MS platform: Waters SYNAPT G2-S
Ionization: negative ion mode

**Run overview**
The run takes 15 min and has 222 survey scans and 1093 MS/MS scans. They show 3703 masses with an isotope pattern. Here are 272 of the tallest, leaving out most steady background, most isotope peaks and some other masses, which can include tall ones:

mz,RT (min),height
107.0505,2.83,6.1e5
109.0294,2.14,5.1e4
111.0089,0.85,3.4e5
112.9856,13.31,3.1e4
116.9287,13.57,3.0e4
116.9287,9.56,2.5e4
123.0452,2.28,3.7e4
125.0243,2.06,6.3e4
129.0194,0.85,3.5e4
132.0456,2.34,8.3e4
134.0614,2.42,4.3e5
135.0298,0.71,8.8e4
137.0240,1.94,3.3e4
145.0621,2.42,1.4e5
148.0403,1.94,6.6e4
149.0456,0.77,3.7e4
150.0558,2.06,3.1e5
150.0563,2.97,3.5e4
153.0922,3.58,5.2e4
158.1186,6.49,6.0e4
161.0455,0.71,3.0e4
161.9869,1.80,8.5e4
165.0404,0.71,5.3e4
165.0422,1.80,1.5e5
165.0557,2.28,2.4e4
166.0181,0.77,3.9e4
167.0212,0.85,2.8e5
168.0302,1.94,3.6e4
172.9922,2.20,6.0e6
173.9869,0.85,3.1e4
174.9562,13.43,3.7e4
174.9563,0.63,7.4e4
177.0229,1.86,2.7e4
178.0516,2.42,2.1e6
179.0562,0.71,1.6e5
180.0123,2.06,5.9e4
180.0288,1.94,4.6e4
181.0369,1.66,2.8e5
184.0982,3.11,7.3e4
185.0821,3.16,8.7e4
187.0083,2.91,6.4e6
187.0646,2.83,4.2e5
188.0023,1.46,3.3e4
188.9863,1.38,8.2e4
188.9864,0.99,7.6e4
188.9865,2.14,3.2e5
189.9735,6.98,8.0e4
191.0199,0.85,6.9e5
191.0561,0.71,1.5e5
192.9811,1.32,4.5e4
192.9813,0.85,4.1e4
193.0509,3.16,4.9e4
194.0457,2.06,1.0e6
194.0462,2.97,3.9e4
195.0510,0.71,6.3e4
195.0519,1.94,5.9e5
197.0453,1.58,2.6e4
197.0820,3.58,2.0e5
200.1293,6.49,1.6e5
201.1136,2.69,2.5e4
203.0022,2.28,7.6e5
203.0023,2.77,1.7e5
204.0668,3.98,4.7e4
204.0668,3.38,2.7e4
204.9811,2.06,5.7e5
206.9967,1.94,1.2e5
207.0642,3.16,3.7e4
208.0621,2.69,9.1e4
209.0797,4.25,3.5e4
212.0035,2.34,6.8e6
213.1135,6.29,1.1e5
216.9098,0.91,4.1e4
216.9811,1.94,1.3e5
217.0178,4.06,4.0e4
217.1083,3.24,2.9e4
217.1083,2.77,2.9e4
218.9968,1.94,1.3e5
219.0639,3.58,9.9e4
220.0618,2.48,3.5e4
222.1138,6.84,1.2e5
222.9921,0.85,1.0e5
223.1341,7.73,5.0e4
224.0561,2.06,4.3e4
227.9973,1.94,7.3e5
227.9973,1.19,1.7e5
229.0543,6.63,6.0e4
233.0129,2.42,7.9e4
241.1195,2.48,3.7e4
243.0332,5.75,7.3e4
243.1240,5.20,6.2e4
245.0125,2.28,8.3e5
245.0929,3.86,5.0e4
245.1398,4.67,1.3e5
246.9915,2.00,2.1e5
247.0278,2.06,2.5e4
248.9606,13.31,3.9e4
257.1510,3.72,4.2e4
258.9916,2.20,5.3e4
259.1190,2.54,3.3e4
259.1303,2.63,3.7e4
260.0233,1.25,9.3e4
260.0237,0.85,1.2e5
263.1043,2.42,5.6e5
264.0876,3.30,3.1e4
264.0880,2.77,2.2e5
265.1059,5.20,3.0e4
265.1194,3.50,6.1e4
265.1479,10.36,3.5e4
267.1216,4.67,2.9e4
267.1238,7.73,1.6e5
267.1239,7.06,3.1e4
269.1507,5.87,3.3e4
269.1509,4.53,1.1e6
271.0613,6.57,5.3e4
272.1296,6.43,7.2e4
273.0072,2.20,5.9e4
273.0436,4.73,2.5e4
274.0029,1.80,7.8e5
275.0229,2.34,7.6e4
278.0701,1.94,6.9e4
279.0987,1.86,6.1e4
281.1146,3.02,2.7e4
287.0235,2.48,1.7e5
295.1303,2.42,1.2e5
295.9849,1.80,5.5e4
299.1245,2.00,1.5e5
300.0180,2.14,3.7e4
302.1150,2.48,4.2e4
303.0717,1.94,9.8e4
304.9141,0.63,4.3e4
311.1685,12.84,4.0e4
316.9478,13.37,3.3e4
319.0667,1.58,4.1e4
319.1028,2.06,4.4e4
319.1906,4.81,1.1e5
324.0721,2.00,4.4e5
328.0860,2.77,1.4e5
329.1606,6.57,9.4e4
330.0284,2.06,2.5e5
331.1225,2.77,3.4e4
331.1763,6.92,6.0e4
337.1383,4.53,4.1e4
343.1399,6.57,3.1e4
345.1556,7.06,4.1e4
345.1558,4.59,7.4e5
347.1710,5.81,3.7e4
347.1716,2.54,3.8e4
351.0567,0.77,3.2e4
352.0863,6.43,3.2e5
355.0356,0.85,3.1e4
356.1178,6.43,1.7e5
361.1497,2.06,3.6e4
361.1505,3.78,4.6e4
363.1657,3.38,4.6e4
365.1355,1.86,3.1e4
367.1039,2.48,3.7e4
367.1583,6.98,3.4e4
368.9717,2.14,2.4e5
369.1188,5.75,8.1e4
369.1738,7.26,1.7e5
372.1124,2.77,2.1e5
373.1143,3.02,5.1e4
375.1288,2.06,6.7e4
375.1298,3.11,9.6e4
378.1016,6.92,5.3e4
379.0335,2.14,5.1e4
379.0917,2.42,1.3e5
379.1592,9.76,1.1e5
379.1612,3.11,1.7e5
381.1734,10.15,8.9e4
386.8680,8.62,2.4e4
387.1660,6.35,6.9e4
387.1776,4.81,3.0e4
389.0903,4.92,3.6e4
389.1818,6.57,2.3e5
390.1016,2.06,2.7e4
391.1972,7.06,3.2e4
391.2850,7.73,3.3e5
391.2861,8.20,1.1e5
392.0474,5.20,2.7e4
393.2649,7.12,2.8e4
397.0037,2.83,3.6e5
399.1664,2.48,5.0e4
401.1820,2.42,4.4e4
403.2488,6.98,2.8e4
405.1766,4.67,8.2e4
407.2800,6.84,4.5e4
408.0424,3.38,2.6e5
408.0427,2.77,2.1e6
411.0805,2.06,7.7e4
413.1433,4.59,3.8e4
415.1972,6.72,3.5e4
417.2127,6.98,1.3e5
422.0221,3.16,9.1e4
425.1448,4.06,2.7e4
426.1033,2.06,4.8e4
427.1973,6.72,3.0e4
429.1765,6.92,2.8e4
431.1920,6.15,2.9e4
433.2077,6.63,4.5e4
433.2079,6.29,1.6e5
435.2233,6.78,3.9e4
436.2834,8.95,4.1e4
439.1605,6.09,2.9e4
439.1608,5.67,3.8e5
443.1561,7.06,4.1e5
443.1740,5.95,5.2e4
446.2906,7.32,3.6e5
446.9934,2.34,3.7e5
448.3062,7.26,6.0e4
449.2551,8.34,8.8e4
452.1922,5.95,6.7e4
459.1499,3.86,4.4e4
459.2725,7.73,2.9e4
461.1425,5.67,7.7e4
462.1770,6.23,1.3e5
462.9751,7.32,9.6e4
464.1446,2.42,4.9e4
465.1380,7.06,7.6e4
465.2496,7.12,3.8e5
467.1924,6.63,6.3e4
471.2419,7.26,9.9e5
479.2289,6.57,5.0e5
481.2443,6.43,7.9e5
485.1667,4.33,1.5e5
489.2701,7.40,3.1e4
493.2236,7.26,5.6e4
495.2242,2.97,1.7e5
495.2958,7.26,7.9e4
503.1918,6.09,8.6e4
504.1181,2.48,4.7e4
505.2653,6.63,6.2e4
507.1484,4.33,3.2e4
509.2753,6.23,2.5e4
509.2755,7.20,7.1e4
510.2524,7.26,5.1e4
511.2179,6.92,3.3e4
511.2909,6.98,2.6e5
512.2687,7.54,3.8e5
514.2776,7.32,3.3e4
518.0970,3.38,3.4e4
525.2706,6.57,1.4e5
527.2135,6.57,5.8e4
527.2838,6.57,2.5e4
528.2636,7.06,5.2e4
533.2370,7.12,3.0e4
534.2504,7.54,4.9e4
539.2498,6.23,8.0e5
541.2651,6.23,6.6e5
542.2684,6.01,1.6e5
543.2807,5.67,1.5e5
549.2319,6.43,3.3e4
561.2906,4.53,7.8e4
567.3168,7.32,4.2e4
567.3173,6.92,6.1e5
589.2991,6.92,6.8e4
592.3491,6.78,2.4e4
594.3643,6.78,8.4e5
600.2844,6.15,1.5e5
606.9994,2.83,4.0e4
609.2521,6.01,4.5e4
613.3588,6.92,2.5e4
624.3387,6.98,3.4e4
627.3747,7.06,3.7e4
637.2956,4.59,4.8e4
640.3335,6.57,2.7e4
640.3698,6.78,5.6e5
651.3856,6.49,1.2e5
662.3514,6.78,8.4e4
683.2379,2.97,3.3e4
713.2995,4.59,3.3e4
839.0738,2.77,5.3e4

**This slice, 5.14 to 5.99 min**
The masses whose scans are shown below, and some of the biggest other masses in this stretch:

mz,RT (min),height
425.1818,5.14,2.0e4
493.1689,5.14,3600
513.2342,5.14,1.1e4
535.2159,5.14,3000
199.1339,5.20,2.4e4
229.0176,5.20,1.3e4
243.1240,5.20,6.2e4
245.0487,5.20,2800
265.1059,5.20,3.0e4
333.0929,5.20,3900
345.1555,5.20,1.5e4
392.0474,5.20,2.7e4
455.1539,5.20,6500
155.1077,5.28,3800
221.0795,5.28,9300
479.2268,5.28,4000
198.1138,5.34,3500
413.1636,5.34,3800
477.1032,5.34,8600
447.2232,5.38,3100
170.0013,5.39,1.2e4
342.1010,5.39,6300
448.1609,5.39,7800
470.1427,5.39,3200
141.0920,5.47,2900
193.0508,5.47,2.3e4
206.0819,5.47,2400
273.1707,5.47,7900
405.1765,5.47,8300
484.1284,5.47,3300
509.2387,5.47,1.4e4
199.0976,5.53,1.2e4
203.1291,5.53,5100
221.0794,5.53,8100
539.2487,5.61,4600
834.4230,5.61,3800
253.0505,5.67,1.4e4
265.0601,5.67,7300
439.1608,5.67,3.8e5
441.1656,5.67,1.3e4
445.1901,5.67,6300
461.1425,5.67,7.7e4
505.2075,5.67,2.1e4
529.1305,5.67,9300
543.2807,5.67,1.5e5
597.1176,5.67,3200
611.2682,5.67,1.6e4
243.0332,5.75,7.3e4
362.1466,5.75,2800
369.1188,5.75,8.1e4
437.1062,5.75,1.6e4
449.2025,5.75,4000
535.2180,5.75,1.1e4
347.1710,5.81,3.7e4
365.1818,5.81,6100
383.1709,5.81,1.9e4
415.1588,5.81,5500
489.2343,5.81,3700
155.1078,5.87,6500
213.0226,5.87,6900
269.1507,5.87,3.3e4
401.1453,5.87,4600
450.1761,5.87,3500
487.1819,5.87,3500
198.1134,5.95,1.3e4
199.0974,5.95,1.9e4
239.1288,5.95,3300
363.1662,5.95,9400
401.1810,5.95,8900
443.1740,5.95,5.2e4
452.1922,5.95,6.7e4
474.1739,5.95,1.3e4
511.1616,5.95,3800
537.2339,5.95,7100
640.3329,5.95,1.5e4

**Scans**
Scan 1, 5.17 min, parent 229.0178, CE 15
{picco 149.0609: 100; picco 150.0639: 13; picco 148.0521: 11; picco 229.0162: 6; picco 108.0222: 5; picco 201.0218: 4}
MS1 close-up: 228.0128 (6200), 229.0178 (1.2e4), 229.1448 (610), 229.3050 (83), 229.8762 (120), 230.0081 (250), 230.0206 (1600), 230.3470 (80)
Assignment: Ion C9H9O5S-, likely [M-H]- of C9H10O5S; structure open. Confidence 0.96.
Assigned peaks:
  m/z 229.0162 C9H9O5S- (precursor)
  m/z 201.0218 C8H9O4S- (loss of CO)
  m/z 149.0609 C9H9O2- (loss of SO3)
Structure candidates for C9H10O5S [M-H]-, most likely first:
  [2-hydroxy-5-(prop-2-en-1-yl)phenyl]oxidanesulfonic acid, C=CCc1ccc(O)c(OS(=O)(=O)O)c1 14%
  4-allylpyrocatechol sulfate, C=CCc1ccc(OS(=O)(=O)O)c(O)c1 7%
  not listed 79%

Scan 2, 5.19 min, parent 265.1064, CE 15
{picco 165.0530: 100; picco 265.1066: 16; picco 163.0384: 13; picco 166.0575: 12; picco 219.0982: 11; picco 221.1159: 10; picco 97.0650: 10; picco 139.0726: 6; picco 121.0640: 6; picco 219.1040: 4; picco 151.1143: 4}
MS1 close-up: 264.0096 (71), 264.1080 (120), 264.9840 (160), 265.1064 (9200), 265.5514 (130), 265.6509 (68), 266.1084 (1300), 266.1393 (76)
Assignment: Ion formula C12H18NaO5-; adduct and structure open. Another ion of the same compound would help confirm this. Confidence 0.98.
Assigned peaks:
  m/z 265.1066 C12H18NaO5- (precursor)
  m/z 221.1159 C11H18NaO3- (loss of CO2)
  m/z 165.0530 C7H10NaO3-
  m/z 163.0384 C7H8NaO3-
  m/z 151.1143 C10H15O-
  m/z 121.0640 C6H10NaO-
  m/z 97.0650 C6H9O-

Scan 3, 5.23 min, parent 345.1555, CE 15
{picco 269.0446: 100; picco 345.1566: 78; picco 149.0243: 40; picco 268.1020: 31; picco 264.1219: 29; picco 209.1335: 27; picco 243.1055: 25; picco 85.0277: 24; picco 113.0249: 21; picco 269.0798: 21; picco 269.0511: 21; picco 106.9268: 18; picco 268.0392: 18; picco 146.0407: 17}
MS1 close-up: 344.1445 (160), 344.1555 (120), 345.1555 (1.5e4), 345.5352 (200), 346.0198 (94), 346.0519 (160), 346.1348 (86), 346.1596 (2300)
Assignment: Ion formula probably C16H25O8-. A better scan would help confirm this. Much of the strong signal is not assigned to this ion.

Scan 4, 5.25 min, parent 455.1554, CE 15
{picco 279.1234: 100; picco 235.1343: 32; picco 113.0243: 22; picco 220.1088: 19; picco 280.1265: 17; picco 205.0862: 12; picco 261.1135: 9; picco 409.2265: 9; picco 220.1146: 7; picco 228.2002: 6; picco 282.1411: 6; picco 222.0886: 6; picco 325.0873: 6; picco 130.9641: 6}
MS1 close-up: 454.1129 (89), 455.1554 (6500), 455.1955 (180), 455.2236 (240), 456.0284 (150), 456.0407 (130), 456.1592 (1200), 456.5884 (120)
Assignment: Ion formula probably C21H27O11-. Confidence 0.78.
Assigned peaks:
  m/z 279.1234 C15H19O5-
  m/z 261.1135 C15H17O4-
  m/z 235.1343 C14H19O3-
  m/z 205.0862 C12H13O3-
  m/z 113.0243 C5H5O3-

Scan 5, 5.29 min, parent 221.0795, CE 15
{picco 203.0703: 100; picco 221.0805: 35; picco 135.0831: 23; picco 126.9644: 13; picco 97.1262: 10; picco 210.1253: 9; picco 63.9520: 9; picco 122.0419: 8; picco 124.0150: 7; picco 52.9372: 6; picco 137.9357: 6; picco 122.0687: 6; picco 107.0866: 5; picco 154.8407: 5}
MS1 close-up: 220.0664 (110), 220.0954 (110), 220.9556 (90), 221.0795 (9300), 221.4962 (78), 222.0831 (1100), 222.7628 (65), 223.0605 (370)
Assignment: Ion formula C10H14NaO4-; adduct and structure open. Another ion of the same compound would help confirm this. Confidence 0.97.
Assigned peaks:
  m/z 221.0805 C10H14NaO4- (precursor)
  m/z 203.0703 C10H12NaO3- (loss of H2O)
  m/z 135.0831 C9H11O- (loss of CH3NaO3)
  m/z 107.0866 C8H11-

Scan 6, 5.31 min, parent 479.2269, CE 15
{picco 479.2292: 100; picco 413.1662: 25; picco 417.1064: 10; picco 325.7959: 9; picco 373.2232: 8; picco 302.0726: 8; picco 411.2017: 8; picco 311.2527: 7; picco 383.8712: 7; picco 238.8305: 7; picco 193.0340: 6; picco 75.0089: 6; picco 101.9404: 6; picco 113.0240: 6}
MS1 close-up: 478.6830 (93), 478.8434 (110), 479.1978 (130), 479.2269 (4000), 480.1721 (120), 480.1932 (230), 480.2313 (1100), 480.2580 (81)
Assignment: No confident formula. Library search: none.

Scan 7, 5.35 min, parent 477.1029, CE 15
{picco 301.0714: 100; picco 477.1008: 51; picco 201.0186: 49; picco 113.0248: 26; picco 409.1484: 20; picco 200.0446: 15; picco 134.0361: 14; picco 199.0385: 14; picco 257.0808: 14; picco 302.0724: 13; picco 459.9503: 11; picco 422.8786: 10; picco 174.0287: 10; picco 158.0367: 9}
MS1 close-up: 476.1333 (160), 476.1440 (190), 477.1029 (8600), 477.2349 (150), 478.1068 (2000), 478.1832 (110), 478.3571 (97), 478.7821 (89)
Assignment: Ion C22H21O12-, likely [M-H]- of C22H22O12; structure open. Confidence 0.82.
Assigned peaks:
  m/z 477.1008 C22H21O12- (precursor)
  m/z 301.0714 C16H13O6-
  m/z 257.0808 C15H13O4-
  m/z 199.0385 C12H7O3-
  m/z 113.0248 C5H5O3-
Structure candidates for C22H22O12 [M-H]-, most likely first:
  Hesperetin 7-O-glucuronide, COc1ccc(C2CC(=O)c3c(O)cc(OC4OC(C(=O)O)C(O)C(O)C4O)cc3O2)cc1O 29%
  Hesperetin 3'-O-glucuronide, COc1ccc(C2CC(=O)c3c(O)cc(O)cc3O2)cc1OC1OC(C(=O)O)C(O)C(O)C1O 9%
  Hesperetin 5-glucuronide, COc1ccc(C2CC(=O)c3c(cc(O)cc3OC3OC(C(=O)O)C(O)C(O)C3O)O2)cc1O 4%
  COc1c(OC2OC(C(=O)O)C(O)C(O)C2O)cc(O)c2c1OC(c1ccc(O)cc1)CC2=O 4%
  not listed 54%

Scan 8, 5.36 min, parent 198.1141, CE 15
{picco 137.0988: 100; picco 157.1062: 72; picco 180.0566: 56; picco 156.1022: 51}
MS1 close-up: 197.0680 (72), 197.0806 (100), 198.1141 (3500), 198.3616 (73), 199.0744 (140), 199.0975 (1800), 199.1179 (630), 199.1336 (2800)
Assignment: Ion formula probably C10H16NO3-. A better scan would help confirm this. Much of the strong signal is not assigned to this ion.

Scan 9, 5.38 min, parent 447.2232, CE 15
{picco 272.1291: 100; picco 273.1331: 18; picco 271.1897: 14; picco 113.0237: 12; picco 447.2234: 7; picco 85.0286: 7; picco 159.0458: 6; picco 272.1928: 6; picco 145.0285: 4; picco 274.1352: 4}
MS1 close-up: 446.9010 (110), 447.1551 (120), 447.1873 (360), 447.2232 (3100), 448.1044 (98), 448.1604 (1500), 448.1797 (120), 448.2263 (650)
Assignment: Ion formula probably C21H35O10-. Confidence 0.59.
Assigned peaks:
  m/z 447.2234 C21H35O10- (precursor)
  m/z 271.1897 C15H27O4-
  m/z 159.0458 C10H7O2-
  m/z 145.0285 C9H5O2-
  m/z 113.0237 C5H5O3-
  m/z 85.0286 C4H5O2-

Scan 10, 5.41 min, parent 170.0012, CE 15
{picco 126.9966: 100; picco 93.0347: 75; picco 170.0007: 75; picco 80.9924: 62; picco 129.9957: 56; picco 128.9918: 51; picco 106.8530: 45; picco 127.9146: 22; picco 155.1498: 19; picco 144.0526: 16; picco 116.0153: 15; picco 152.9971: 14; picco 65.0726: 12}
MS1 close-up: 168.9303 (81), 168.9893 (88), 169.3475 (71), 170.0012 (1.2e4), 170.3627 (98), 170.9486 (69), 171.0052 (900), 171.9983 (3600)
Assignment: Ion formula probably C7H5ClNO2-. A better scan would help confirm this. Much of the strong signal is not assigned to this ion.

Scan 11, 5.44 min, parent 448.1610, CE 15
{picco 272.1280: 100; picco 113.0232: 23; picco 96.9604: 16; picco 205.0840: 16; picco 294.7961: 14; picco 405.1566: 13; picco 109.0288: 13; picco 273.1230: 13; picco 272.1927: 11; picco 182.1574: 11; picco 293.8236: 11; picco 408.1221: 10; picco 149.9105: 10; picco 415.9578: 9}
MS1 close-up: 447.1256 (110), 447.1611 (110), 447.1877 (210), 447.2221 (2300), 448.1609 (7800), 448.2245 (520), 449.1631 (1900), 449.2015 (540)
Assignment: Ion formula probably C22H26NO9-. Confidence 0.57.
Assigned peaks:
  m/z 405.1566 C21H25O8- (loss of HNCO)
  m/z 272.1280 C16H18NO3-
  m/z 113.0232 C5H5O3-
  m/z 109.0288 C6H5O2-
Structure candidates for C22H27NO9 [M-H]-, most likely first:
  O=C(O)C1OC(Oc2ccc3c4c2OC2C(O)CCC5C(C3)NCCC452)C(O)C(O)C1O 19%
  CN1CCC23C=CC(O)CC2Oc2c(OC4OC(C(=O)O)C(O)C(O)C4O)ccc(c23)C1 13%
  O=C(O)C1OC(Oc2cc(C=CC=CC(=O)N3CCCCC3)ccc2O)C(O)C(O)C1O 4%
  not listed 64%

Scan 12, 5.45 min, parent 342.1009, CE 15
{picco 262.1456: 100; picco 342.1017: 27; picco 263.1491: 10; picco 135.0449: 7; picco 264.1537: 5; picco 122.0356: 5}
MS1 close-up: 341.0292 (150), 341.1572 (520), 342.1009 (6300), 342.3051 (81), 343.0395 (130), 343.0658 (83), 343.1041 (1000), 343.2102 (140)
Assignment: Ion formula probably C15H20NO6S-. Confidence 0.64.
Assigned peaks:
  m/z 342.1017 C15H20NO6S- (precursor)
  m/z 262.1456 C15H20NO3- (loss of SO3)
  m/z 135.0449 C8H7O2-
Structure candidates for C15H21NO6S [M-H]-, most likely first:
  O=C(CCCCc1ccc(O)c(OS(=O)(=O)O)c1)N1CCCC1 (in silico) 14%
  not listed 86%

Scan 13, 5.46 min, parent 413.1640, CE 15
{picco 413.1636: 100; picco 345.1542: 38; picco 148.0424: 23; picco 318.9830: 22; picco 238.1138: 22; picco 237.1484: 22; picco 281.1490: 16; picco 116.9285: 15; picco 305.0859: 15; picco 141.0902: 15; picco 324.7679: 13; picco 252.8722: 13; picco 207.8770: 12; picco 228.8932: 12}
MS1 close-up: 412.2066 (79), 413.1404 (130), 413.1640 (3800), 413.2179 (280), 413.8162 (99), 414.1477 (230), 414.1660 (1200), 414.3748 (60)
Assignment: Ion formula probably C20H29O7S-. A better scan would help confirm this.

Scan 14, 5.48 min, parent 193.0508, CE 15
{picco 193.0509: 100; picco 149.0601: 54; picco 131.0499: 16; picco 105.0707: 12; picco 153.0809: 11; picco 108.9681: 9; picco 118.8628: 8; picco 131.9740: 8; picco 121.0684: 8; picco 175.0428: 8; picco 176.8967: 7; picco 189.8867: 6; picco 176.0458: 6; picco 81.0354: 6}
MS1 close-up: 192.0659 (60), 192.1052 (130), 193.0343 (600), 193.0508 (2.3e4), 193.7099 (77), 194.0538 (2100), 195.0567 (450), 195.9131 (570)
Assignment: Ion C10H9O4-, likely [M-H]- of C10H10O4; structure open. Confidence 0.76.
Assigned peaks:
  m/z 193.0509 C10H9O4- (precursor)
  m/z 149.0601 C9H9O2- (loss of CO2)
  m/z 131.0499 C9H7O- (loss of CH2O3)
  m/z 105.0707 C8H9- (loss of C2O4)
  m/z 81.0354 C5H5O-

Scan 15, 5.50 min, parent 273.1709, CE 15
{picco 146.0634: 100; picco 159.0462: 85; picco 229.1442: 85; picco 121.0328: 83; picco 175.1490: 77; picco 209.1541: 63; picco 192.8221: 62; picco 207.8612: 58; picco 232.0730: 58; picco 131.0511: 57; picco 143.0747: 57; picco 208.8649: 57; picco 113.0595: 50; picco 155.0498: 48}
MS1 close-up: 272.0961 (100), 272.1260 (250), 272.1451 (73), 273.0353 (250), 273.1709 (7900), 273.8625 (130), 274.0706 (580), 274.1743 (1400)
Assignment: Ion formula C14H25O5-; adduct and structure open. A better scan would help confirm this. Much of the strong signal is not assigned to this ion.

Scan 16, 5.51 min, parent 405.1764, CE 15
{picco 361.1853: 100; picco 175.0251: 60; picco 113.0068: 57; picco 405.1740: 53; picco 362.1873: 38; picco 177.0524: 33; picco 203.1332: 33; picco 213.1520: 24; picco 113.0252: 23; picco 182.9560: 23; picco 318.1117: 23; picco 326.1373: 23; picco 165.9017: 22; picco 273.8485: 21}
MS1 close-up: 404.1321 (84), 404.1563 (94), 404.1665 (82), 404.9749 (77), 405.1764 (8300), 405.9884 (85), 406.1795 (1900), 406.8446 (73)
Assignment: Losses from the precursor: CO2 to 361.1853. No confident formula. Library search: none.

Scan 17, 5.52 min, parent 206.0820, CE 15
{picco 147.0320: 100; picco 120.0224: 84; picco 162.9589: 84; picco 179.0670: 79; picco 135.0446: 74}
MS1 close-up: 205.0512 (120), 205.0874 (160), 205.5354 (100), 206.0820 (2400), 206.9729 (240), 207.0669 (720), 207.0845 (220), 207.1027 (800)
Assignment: Ion formula probably C11H12NO3-. Confidence 0.86.
Assigned peaks:
  m/z 135.0446 C8H7O2- (loss of C3H5NO)
Structure candidates for C11H13NO3 [M-H]-, most likely first:
  COc1ccc2c(c1)C(=NO)CCCO2 18%
  not listed 82%

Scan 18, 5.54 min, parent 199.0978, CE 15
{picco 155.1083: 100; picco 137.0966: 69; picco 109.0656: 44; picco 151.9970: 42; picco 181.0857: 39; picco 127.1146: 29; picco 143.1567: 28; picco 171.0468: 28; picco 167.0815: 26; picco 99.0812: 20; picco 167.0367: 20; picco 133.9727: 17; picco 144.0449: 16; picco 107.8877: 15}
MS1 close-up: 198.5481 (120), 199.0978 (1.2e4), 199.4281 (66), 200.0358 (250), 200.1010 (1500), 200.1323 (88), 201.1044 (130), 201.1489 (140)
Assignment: Ion C10H15O4-, likely [M-H]- of C10H16O4; structure open. Much of the strong signal is not assigned to this ion.

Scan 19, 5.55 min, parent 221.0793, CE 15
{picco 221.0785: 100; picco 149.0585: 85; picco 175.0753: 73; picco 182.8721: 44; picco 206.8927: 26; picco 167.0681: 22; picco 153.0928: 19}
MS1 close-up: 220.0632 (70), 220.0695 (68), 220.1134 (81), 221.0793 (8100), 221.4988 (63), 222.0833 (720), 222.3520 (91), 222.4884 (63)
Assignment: Comes out with scan 18, and the two masses fit one molecule, C10H16O4, as [M-H]- there and [M+Na-2H]- here. So this ion is probably C10H14NaO4-.
Assigned peaks:
  m/z 221.0785 C10H14NaO4- (precursor)
  m/z 175.0753 C9H12NaO2- (loss of CH2O2)
  m/z 167.0681 C7H12NaO3- (loss of C3H2O)
  m/z 153.0928 C9H13O2- (loss of CHNaO2)
  m/z 149.0585 C7H10NaO2- (loss of C3H4O2)

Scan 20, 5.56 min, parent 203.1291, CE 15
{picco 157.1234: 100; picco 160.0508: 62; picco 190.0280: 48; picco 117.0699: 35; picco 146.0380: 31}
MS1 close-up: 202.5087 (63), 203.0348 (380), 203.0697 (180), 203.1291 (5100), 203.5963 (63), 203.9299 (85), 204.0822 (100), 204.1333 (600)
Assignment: Ion formula C10H19O4-; adduct and structure open. Much of the strong signal is not assigned to this ion.

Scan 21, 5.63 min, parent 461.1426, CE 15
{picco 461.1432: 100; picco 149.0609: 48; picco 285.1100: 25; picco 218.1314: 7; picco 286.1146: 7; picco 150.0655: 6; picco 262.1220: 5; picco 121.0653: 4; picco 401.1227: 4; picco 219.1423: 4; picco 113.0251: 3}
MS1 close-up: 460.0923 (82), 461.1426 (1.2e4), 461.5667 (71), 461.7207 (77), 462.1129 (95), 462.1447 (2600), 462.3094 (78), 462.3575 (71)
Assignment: Tentatively gamma-CEHC glucuronide, Cc1c(OC2OC(C(=O)O)C(O)C(O)C2O)cc2c(c1C)OC(C)(CCC(=O)O)CC2 or a related isomer (C21H28O10, [M+Na-2H]-). Another ion of the same compound would help confirm this. Confidence 0.50.
Assigned peaks:
  m/z 461.1432 C21H26NaO10- (precursor)
  m/z 401.1227 C19H22NaO8- (loss of C2H4O2)
  m/z 285.1100 C15H18NaO4-
  m/z 149.0609 C9H9O2-
  m/z 121.0653 C8H9O-
  m/z 113.0251 C5H5O3-

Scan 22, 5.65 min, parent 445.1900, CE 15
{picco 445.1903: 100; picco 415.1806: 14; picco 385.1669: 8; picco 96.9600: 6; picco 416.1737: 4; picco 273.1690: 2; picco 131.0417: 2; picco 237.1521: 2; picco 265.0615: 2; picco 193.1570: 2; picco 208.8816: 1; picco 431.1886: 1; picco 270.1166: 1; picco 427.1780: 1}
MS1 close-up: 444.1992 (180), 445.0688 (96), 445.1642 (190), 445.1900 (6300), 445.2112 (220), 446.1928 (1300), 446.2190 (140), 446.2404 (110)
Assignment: Losses from the precursor: CH2O to 415.1806, C2H4O2 to 385.1669. No confident formula. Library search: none.

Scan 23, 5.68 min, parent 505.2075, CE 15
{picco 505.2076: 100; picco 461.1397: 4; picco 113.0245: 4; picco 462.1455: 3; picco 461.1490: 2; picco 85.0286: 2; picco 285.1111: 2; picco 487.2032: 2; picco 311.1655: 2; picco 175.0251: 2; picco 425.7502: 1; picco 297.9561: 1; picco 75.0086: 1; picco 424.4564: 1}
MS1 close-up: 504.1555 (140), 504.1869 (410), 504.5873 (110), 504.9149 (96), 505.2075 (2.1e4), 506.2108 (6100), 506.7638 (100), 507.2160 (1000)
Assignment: Ion formula probably C26H33O10-.

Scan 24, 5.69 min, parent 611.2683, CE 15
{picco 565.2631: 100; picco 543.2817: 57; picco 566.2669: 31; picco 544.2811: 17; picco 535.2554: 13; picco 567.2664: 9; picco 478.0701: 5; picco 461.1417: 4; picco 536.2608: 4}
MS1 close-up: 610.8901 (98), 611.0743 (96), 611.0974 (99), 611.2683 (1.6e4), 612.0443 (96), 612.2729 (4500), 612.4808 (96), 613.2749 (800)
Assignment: Ion formula probably C30H43O13-. Another ion of the same compound would help confirm this. Confidence 0.57.
Assigned peaks:
  m/z 565.2631 C29H41O11- (loss of CH2O2)
  m/z 535.2554 C28H39O10- (loss of C2H4O3)

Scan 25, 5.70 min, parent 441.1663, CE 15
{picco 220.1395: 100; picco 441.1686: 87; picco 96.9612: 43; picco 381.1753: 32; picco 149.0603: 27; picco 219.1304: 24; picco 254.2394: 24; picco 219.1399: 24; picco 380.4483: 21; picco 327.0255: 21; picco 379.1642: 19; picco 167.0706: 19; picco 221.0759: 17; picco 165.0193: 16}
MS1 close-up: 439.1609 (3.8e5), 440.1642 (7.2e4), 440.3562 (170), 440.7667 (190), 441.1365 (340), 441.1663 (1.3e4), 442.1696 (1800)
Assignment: Ion formula probably C21H27O10-. The selected precursor is its M+2 isotope peak.

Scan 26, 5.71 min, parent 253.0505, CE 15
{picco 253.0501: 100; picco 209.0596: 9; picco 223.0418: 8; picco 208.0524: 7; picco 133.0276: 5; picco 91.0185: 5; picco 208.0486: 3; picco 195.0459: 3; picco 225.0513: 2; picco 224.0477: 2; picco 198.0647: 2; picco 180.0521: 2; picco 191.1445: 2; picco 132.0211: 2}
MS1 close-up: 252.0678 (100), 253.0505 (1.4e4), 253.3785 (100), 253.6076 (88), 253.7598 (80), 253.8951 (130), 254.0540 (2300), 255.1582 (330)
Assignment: Likely Daidzein, O=c1c(-c2ccc(O)cc2)coc2cc(O)ccc12 or a close isomer (C15H10O4, [M-H]-).

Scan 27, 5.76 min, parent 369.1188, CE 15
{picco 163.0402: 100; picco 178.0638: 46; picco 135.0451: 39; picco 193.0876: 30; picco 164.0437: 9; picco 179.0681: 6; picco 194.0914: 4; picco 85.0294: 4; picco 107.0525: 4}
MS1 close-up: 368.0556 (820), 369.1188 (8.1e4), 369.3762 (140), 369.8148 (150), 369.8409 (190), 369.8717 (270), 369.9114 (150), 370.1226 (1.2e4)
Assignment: Ion C17H21O9-, likely [M-H]- of C17H22O9; structure open. Confidence 0.73.
Assigned peaks:
  m/z 193.0876 C11H13O3-
  m/z 163.0402 C9H7O3-
  m/z 135.0451 C8H7O2-
  m/z 85.0294 C4H5O2-
Structure candidates for C17H22O9 [M-H]-, most likely first:
  C=CCc1cc(OC)c(OC2OC(C(=O)O)C(O)C(O)C2O)c(OC)c1 (in silico) 10%
  not listed 90%

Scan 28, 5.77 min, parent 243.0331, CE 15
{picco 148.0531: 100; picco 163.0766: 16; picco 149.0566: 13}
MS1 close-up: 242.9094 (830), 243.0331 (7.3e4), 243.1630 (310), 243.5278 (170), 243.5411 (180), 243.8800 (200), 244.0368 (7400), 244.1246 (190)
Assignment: Likely eugenol sulfate, C=CCc1ccc(OS(=O)(=O)O)c(OC)c1 (C10H12O5S, [M-H]-). Confidence 0.72.
Assigned peaks:
  m/z 163.0766 C10H11O2- from *Oc1ccc(CC=C)cc1OC
Structure candidates for C10H12O5S [M-H]-, most likely first:
  eugenol sulfate, C=CCc1ccc(OS(=O)(=O)O)c(OC)c1 72%
  not listed 28%

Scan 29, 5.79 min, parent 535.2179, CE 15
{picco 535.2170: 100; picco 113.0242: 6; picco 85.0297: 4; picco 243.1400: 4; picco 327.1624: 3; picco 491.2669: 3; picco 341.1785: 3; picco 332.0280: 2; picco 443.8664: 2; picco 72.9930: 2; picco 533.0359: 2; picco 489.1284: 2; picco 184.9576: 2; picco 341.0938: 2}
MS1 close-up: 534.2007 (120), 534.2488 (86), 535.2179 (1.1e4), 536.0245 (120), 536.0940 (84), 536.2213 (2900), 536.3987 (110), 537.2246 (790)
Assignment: No confident formula. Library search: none.

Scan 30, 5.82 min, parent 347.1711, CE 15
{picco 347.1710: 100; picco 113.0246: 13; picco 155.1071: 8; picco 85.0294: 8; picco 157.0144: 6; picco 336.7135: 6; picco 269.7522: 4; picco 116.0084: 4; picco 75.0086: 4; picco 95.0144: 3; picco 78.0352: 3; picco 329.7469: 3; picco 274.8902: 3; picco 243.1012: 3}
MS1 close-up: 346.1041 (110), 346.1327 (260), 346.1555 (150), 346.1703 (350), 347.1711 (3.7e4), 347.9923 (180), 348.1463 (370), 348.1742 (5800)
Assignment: Ion formula probably C16H27O8-.

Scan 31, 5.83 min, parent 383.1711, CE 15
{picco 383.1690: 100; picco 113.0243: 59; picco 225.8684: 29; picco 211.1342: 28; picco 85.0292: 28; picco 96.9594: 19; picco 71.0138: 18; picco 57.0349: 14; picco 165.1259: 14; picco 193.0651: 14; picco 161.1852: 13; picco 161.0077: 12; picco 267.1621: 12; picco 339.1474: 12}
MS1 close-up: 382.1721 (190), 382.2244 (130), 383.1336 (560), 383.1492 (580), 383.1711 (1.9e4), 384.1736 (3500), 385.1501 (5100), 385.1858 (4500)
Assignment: Comes out with scan 30, and the two masses fit one molecule, C15H26O6, as [M+HCOO]- there and [M-H+CH3COONa]- here. Without that clue: Ion formula probably C19H27O8-.

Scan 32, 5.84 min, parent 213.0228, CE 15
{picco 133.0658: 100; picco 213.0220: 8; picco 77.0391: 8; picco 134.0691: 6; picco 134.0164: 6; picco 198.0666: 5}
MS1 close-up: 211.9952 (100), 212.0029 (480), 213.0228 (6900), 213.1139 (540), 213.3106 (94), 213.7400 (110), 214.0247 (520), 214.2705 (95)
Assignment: Ion C9H9O4S-, likely [M-H]- of C9H10O4S; structure open. Confidence 0.93.
Assigned peaks:
  m/z 213.0220 C9H9O4S- (precursor)
  m/z 133.0658 C9H9O- (loss of SO3)
  m/z 77.0391 C6H5-
Structure candidates for C9H10O4S [M-H]-, most likely first:
  (3-prop-2-enylphenyl) hydrogen sulfate, C=CCc1cccc(OS(=O)(=O)O)c1 12%
  (4-prop-1-enylphenyl) hydrogen sulfate, CC=Cc1ccc(OS(=O)(=O)O)cc1 (in silico) 4%
  not listed 84%

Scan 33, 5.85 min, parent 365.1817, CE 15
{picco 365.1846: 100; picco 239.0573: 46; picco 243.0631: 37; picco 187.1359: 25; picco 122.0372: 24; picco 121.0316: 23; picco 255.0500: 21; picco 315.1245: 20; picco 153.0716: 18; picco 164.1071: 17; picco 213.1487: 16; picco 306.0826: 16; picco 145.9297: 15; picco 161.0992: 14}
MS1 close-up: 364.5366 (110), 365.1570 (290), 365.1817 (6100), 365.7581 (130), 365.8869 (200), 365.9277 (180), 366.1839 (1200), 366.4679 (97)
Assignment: Ion formula probably C16H29O9-. Another ion of the same compound would help confirm this. Much of the strong signal is not assigned to this ion.

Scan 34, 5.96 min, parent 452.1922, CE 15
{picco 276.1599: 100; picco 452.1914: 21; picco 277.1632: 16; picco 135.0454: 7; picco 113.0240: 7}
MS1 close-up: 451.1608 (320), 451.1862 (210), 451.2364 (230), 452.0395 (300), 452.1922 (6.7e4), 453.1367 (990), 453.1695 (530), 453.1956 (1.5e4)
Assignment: Ion C22H30NO9-, likely [M-H]- of C22H31NO9; structure open. Confidence 0.87.
Assigned peaks:
  m/z 452.1914 C22H30NO9- (precursor)
  m/z 276.1599 C16H22NO3-
  m/z 135.0454 C8H7O2-
  m/z 113.0240 C5H5O3-
Structure candidates for C22H31NO9 [M-H]-, most likely first:
  O=C(O)C1OC(Oc2cc(CCCCC(=O)N3CCCCC3)ccc2O)C(O)C(O)C1O (in silico) 7%
  O=C(O)C1OC(Oc2ccc(CCCCC(=O)N3CCCCC3)cc2O)C(O)C(O)C1O (in silico) 7%
  not listed 86%

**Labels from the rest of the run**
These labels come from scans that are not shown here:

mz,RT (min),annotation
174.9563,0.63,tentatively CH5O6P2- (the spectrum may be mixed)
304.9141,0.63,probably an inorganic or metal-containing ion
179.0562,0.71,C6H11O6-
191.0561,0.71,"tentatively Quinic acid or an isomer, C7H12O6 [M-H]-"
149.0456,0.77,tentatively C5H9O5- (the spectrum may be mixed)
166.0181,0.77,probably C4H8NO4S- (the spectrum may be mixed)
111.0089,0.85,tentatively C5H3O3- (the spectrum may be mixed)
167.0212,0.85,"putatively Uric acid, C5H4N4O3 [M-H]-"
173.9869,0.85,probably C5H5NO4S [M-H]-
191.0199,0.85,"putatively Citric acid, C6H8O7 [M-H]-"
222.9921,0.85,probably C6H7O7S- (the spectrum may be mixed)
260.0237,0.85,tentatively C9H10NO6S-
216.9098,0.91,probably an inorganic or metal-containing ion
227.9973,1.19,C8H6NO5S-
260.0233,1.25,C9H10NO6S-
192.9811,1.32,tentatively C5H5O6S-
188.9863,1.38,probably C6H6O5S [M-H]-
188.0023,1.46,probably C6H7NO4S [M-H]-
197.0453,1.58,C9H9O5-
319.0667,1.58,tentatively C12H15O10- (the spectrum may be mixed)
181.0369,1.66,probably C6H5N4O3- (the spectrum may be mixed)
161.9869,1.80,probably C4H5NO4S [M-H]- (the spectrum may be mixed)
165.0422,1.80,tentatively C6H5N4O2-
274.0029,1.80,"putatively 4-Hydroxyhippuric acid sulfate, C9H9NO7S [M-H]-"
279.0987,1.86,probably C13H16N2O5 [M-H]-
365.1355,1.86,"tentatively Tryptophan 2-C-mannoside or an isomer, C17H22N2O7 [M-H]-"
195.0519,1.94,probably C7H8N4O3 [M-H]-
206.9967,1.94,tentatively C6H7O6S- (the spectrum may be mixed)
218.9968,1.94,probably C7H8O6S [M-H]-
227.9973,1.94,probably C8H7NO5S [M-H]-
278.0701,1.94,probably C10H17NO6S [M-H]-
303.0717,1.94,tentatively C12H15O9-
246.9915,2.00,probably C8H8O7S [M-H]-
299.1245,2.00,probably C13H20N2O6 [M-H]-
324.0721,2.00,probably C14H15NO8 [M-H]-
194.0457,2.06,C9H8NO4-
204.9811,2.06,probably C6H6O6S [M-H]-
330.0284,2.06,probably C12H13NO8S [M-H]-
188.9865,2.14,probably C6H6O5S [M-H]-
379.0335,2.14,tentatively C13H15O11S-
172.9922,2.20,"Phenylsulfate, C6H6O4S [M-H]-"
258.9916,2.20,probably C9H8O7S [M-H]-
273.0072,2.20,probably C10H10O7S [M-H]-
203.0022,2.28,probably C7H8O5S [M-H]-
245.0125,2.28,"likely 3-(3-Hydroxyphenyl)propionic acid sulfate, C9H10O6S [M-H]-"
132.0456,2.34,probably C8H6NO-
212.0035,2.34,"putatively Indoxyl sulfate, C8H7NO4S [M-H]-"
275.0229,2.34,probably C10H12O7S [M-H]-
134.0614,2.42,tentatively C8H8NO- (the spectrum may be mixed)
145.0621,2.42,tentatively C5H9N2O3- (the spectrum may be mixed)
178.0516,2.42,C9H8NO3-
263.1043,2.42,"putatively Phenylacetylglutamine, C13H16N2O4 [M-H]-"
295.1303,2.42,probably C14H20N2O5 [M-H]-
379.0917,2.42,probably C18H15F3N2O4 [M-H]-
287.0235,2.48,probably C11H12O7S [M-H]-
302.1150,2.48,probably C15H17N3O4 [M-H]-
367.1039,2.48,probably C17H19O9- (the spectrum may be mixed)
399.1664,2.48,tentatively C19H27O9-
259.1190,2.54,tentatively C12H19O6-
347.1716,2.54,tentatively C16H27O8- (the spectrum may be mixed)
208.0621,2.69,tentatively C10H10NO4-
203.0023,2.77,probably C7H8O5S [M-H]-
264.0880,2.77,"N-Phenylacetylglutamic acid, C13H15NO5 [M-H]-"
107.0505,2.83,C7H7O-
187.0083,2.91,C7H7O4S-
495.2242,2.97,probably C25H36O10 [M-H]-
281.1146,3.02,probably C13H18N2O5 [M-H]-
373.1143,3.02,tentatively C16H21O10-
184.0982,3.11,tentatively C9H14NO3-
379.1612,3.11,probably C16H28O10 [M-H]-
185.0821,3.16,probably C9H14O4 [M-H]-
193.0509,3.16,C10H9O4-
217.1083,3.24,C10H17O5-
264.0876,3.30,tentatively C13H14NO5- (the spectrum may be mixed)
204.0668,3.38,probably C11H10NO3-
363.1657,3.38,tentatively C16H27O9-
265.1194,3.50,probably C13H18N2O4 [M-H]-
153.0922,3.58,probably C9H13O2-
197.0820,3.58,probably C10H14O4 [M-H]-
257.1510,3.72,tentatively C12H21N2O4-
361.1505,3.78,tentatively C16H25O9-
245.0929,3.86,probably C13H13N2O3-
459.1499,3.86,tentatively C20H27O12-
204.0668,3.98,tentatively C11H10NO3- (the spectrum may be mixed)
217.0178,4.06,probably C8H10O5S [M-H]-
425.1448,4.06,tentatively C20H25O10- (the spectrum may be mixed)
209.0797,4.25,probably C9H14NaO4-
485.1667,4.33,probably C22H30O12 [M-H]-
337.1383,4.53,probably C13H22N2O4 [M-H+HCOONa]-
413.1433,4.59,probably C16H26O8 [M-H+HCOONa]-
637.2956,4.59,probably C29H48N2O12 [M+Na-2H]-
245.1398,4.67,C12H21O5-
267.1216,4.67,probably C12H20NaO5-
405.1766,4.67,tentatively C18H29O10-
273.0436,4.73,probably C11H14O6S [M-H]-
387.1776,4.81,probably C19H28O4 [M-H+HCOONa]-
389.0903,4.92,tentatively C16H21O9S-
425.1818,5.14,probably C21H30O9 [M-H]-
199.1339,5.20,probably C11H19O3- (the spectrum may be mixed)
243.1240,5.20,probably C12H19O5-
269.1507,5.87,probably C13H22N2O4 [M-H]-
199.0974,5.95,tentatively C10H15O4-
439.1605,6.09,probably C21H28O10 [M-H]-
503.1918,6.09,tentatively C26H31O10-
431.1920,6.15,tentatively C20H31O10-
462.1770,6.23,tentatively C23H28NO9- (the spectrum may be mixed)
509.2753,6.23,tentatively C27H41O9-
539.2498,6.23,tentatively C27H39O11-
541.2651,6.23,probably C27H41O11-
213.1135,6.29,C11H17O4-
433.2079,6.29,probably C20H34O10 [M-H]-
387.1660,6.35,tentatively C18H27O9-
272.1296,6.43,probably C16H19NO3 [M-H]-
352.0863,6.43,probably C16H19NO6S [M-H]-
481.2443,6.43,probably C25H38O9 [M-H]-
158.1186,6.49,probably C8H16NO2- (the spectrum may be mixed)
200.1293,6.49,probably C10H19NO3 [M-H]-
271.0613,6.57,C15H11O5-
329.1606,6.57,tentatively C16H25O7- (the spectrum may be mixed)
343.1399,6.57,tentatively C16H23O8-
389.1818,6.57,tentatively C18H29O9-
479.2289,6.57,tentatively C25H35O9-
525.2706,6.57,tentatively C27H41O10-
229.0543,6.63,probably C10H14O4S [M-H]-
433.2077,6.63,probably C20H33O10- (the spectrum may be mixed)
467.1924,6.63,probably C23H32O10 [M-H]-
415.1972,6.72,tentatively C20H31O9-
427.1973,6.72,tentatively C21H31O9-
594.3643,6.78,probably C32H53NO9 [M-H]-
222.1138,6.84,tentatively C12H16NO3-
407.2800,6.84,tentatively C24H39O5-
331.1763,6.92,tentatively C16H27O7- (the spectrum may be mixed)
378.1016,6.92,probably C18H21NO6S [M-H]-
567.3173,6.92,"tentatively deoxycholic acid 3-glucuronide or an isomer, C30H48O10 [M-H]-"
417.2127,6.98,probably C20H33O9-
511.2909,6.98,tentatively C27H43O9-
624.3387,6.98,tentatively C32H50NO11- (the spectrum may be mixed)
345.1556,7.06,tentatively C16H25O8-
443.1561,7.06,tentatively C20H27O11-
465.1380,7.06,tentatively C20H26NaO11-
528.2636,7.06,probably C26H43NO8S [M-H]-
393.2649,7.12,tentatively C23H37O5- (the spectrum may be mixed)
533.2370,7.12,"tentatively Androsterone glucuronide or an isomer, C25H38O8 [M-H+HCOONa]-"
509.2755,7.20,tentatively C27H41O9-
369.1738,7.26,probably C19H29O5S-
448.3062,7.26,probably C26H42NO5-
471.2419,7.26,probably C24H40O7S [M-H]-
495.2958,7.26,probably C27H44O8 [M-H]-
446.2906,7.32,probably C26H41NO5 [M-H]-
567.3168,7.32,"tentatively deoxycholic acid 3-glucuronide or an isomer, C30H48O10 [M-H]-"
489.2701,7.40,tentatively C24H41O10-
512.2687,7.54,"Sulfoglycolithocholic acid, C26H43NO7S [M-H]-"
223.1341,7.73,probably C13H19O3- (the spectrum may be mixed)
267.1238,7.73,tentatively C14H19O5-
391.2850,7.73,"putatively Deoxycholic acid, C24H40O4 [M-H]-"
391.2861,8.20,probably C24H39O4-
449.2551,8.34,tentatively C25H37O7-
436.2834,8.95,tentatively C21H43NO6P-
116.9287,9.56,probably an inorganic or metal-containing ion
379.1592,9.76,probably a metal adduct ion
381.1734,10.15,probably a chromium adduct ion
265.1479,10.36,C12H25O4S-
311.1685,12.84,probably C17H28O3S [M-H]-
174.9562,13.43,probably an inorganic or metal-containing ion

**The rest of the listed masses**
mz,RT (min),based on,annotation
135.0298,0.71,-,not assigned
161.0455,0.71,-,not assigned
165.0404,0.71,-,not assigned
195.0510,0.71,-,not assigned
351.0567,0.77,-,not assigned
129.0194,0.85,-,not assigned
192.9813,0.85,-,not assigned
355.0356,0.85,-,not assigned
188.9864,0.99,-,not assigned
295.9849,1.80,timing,probably [M+Na-2H]- of the molecule that gives 274.0029 (putatively 4-Hydroxyhippuric acid sulfate)
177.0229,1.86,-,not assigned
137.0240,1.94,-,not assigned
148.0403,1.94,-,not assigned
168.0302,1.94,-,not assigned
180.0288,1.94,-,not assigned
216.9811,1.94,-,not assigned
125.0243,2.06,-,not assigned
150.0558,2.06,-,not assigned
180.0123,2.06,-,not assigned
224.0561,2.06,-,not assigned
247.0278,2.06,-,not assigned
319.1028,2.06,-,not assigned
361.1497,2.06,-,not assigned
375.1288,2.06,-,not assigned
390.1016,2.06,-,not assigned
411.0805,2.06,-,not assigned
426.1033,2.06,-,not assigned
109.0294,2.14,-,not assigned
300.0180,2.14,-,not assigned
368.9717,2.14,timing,probably [2M+Na-2H]- of the molecule that gives 172.9922 (Phenylsulfate)
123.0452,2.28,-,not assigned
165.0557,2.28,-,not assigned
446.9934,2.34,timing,probably [2M+Na-2H]- of the molecule that gives 212.0035 (putatively Indoxyl sulfate)
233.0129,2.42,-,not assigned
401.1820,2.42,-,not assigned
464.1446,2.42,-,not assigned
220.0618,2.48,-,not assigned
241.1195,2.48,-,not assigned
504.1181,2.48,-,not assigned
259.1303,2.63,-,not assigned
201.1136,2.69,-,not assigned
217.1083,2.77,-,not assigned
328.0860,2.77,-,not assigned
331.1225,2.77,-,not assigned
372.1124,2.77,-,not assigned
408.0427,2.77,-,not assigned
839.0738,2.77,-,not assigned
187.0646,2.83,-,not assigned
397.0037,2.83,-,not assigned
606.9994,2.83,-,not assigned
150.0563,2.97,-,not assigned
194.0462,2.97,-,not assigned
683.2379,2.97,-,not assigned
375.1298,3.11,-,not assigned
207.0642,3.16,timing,probably [M+Na-2H]- of the molecule that gives 185.0821 (C9H14O4)
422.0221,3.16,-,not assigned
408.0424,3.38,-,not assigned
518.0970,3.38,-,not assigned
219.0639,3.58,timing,probably [M+Na-2H]- of the molecule that gives 197.0820 (C10H14O4)
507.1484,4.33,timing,probably [M+Na-2H]- of the molecule that gives 485.1667 (C22H30O12)
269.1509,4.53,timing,probably [M-H]- of the molecule that gives 337.1383 (C13H22N2O4)
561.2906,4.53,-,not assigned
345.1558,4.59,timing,probably [M-H]- of the molecule that gives 413.1433 (C16H26O8)
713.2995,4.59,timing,probably [2M+Na-2H]- of the molecule that gives 413.1433 (C16H26O8)
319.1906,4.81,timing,probably [M-H]- of the molecule that gives 387.1776 (C19H28O4)
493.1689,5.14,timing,probably [M-H+HCOONa]- of the molecule that gives 425.1818 (C21H30O9)
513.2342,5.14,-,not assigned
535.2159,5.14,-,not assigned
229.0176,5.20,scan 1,probably C9H10O5S [M-H]-
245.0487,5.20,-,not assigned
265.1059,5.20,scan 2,probably C12H18NaO5-
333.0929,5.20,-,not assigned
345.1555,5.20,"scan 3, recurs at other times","tentatively C16H25O8- (the spectrum may be mixed) (perhaps background, or a peak's tail)"
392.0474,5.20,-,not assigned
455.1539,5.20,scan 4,tentatively C21H27O11-
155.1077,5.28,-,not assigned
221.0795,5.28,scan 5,probably C10H14NaO4-
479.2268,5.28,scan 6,not assigned
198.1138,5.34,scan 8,tentatively C10H16NO3- (the spectrum may be mixed)
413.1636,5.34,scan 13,tentatively C20H29O7S-
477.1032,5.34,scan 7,probably C22H22O12 [M-H]-
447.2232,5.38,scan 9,tentatively C21H35O10-
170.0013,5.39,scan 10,tentatively C7H5ClNO2- (the spectrum may be mixed)
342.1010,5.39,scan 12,tentatively C15H20NO6S-
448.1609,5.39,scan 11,tentatively C22H26NO9-
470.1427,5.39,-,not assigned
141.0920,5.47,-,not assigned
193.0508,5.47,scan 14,probably C10H10O4 [M-H]-
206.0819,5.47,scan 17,tentatively C11H12NO3-
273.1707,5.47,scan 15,probably C14H25O5- (the spectrum may be mixed)
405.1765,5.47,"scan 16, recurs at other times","not assigned (perhaps background, or a peak's tail)"
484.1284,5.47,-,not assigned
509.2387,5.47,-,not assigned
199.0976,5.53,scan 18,probably C10H16O4 [M-H]- (the spectrum may be mixed)
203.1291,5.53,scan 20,probably C10H19O4- (the spectrum may be mixed)
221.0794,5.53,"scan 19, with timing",probably [M+Na-2H]- of the molecule that gives 199.0976 (C10H16O4)
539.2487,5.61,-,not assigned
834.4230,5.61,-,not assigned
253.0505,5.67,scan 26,"likely Daidzein or an isomer, C15H10O4 [M-H]-"
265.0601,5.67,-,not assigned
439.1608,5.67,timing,probably [M-H]- of the molecule that gives 461.1425 (tentatively gamma-CEHC glucuronide or an isomer)
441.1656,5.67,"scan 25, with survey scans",probably an isotope peak of 439.1608
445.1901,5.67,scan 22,not assigned
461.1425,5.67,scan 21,"tentatively gamma-CEHC glucuronide or an isomer, C21H28O10 [M+Na-2H]-"
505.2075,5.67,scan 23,tentatively C26H33O10-
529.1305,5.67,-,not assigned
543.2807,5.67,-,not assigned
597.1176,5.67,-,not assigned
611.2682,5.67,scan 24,tentatively C30H43O13-
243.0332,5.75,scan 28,"likely eugenol sulfate, C10H12O5S [M-H]-"
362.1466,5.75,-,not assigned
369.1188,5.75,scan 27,probably C17H22O9 [M-H]-
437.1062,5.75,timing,probably [M-H+HCOONa]- of the molecule that gives 369.1188 (C17H22O9)
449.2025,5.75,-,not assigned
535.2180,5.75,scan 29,not assigned
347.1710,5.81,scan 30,tentatively C16H27O8-
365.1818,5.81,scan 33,tentatively C16H29O9- (the spectrum may be mixed)
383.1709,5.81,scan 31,tentatively C19H27O8-
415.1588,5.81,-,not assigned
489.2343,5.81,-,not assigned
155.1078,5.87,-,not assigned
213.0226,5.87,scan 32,probably C9H10O4S [M-H]-
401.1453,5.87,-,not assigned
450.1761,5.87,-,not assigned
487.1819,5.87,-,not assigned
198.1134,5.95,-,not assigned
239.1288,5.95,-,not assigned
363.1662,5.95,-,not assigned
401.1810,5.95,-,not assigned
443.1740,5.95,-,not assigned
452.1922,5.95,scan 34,probably C22H31NO9 [M-H]-
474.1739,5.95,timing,probably [M+Na-2H]- of the molecule that gives 452.1922 (C22H31NO9)
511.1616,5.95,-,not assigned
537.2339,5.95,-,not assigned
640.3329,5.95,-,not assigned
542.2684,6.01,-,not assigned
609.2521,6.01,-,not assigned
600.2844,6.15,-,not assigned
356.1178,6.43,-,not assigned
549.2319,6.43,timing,probably [M-H+HCOONa]- of the molecule that gives 481.2443 (C25H38O9)
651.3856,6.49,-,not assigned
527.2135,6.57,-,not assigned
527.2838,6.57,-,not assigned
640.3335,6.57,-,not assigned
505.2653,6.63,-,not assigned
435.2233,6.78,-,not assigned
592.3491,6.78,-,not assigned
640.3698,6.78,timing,probably [M+HCOO]- of the molecule that gives 594.3643 (C32H53NO9)
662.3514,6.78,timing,probably [M-H+HCOONa]- of the molecule that gives 594.3643 (C32H53NO9)
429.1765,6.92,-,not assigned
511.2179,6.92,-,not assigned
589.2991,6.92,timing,probably [M+Na-2H]- of the molecule that gives 567.3173 (tentatively deoxycholic acid 3-glucuronide or an isomer)
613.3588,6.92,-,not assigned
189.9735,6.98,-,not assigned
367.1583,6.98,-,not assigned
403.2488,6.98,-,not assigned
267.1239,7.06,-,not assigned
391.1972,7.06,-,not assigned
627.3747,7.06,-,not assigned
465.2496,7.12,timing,probably [M-H]- of the molecule that gives 533.2370 (tentatively Androsterone glucuronide or an isomer)
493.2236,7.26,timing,probably [M+Na-2H]- of the molecule that gives 471.2419 (C24H40O7S)
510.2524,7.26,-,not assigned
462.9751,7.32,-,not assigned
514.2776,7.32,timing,probably [M-H+HCOONa]- of the molecule that gives 446.2906 (C26H41NO5)
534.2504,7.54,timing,probably [M+Na-2H]- of the molecule that gives 512.2687 (Sulfoglycolithocholic acid)
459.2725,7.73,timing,probably [M-H+HCOONa]- of the molecule that gives 391.2850 (putatively Deoxycholic acid)
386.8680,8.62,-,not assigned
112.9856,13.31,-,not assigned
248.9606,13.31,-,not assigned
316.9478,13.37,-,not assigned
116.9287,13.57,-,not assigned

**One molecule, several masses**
- At 1.80 min, 2 masses probably come from one molecule, putatively 4-Hydroxyhippuric acid sulfate (C9H9NO7S): 274.0029 [M-H]- and 295.9849 [M+Na-2H]-.
- At 2.20 min, 2 masses probably come from one molecule, Phenylsulfate (C6H6O4S): 172.9922 [M-H]- and 368.9717 [2M+Na-2H]-.
- At 2.34 min, 2 masses probably come from one molecule, putatively Indoxyl sulfate (C8H7NO4S): 212.0035 [M-H]- and 446.9934 [2M+Na-2H]-.
- At 3.16 min, 2 masses probably come from one molecule, C9H14O4: 185.0821 [M-H]- and 207.0642 [M+Na-2H]-.
- At 3.58 min, 2 masses probably come from one molecule, C10H14O4: 197.0820 [M-H]- and 219.0639 [M+Na-2H]-.
- At 4.33 min, 2 masses probably come from one molecule, C22H30O12: 485.1667 [M-H]- and 507.1484 [M+Na-2H]-.
- At 4.53 min, 2 masses probably come from one molecule, C13H22N2O4: 337.1383 [M-H+HCOONa]- and 269.1509 [M-H]-.
- At 4.59 min, 3 masses probably come from one molecule, C16H26O8: 413.1433 [M-H+HCOONa]-, 345.1558 [M-H]- and 713.2995 [2M+Na-2H]-.
- At 4.81 min, 2 masses probably come from one molecule, C19H28O4: 387.1776 [M-H+HCOONa]- and 319.1906 [M-H]-.
- At 5.14 min, 2 masses probably come from one molecule, C21H30O9: 425.1818 [M-H]- and 493.1689 [M-H+HCOONa]-.
- At 5.53 min, 2 masses probably come from one molecule, C10H16O4: 199.0976 [M-H]- and 221.0794 [M+Na-2H]-.
- At 5.67 min, 2 masses probably come from one molecule, tentatively gamma-CEHC glucuronide or an isomer (C21H28O10): 461.1425 [M+Na-2H]- and 439.1608 [M-H]-.
- At 5.75 min, 2 masses probably come from one molecule, C17H22O9: 369.1188 [M-H]- and 437.1062 [M-H+HCOONa]-.
- At 5.95 min, 2 masses probably come from one molecule, C22H31NO9: 452.1922 [M-H]- and 474.1739 [M+Na-2H]-.
- At 6.43 min, 2 masses probably come from one molecule, C25H38O9: 481.2443 [M-H]- and 549.2319 [M-H+HCOONa]-.
- At 6.78 min, 3 masses probably come from one molecule, C32H53NO9: 594.3643 [M-H]-, 640.3698 [M+HCOO]- and 662.3514 [M-H+HCOONa]-.
- At 6.92 min, 2 masses probably come from one molecule, tentatively deoxycholic acid 3-glucuronide or an isomer (C30H48O10): 567.3173 [M-H]- and 589.2991 [M+Na-2H]-.
- At 7.12 min, 2 masses probably come from one molecule, tentatively Androsterone glucuronide or an isomer (C25H38O8): 533.2370 [M-H+HCOONa]- and 465.2496 [M-H]-.
- At 7.26 min, 2 masses probably come from one molecule, C24H40O7S: 471.2419 [M-H]- and 493.2236 [M+Na-2H]-.
- At 7.32 min, 2 masses probably come from one molecule, C26H41NO5: 446.2906 [M-H]- and 514.2776 [M-H+HCOONa]-.
- At 7.54 min, 2 masses probably come from one molecule, Sulfoglycolithocholic acid (C26H43NO7S): 512.2687 [M-H]- and 534.2504 [M+Na-2H]-.
- At 7.73 min, 2 masses probably come from one molecule, putatively Deoxycholic acid (C24H40O4): 391.2850 [M-H]- and 459.2725 [M-H+HCOONa]-.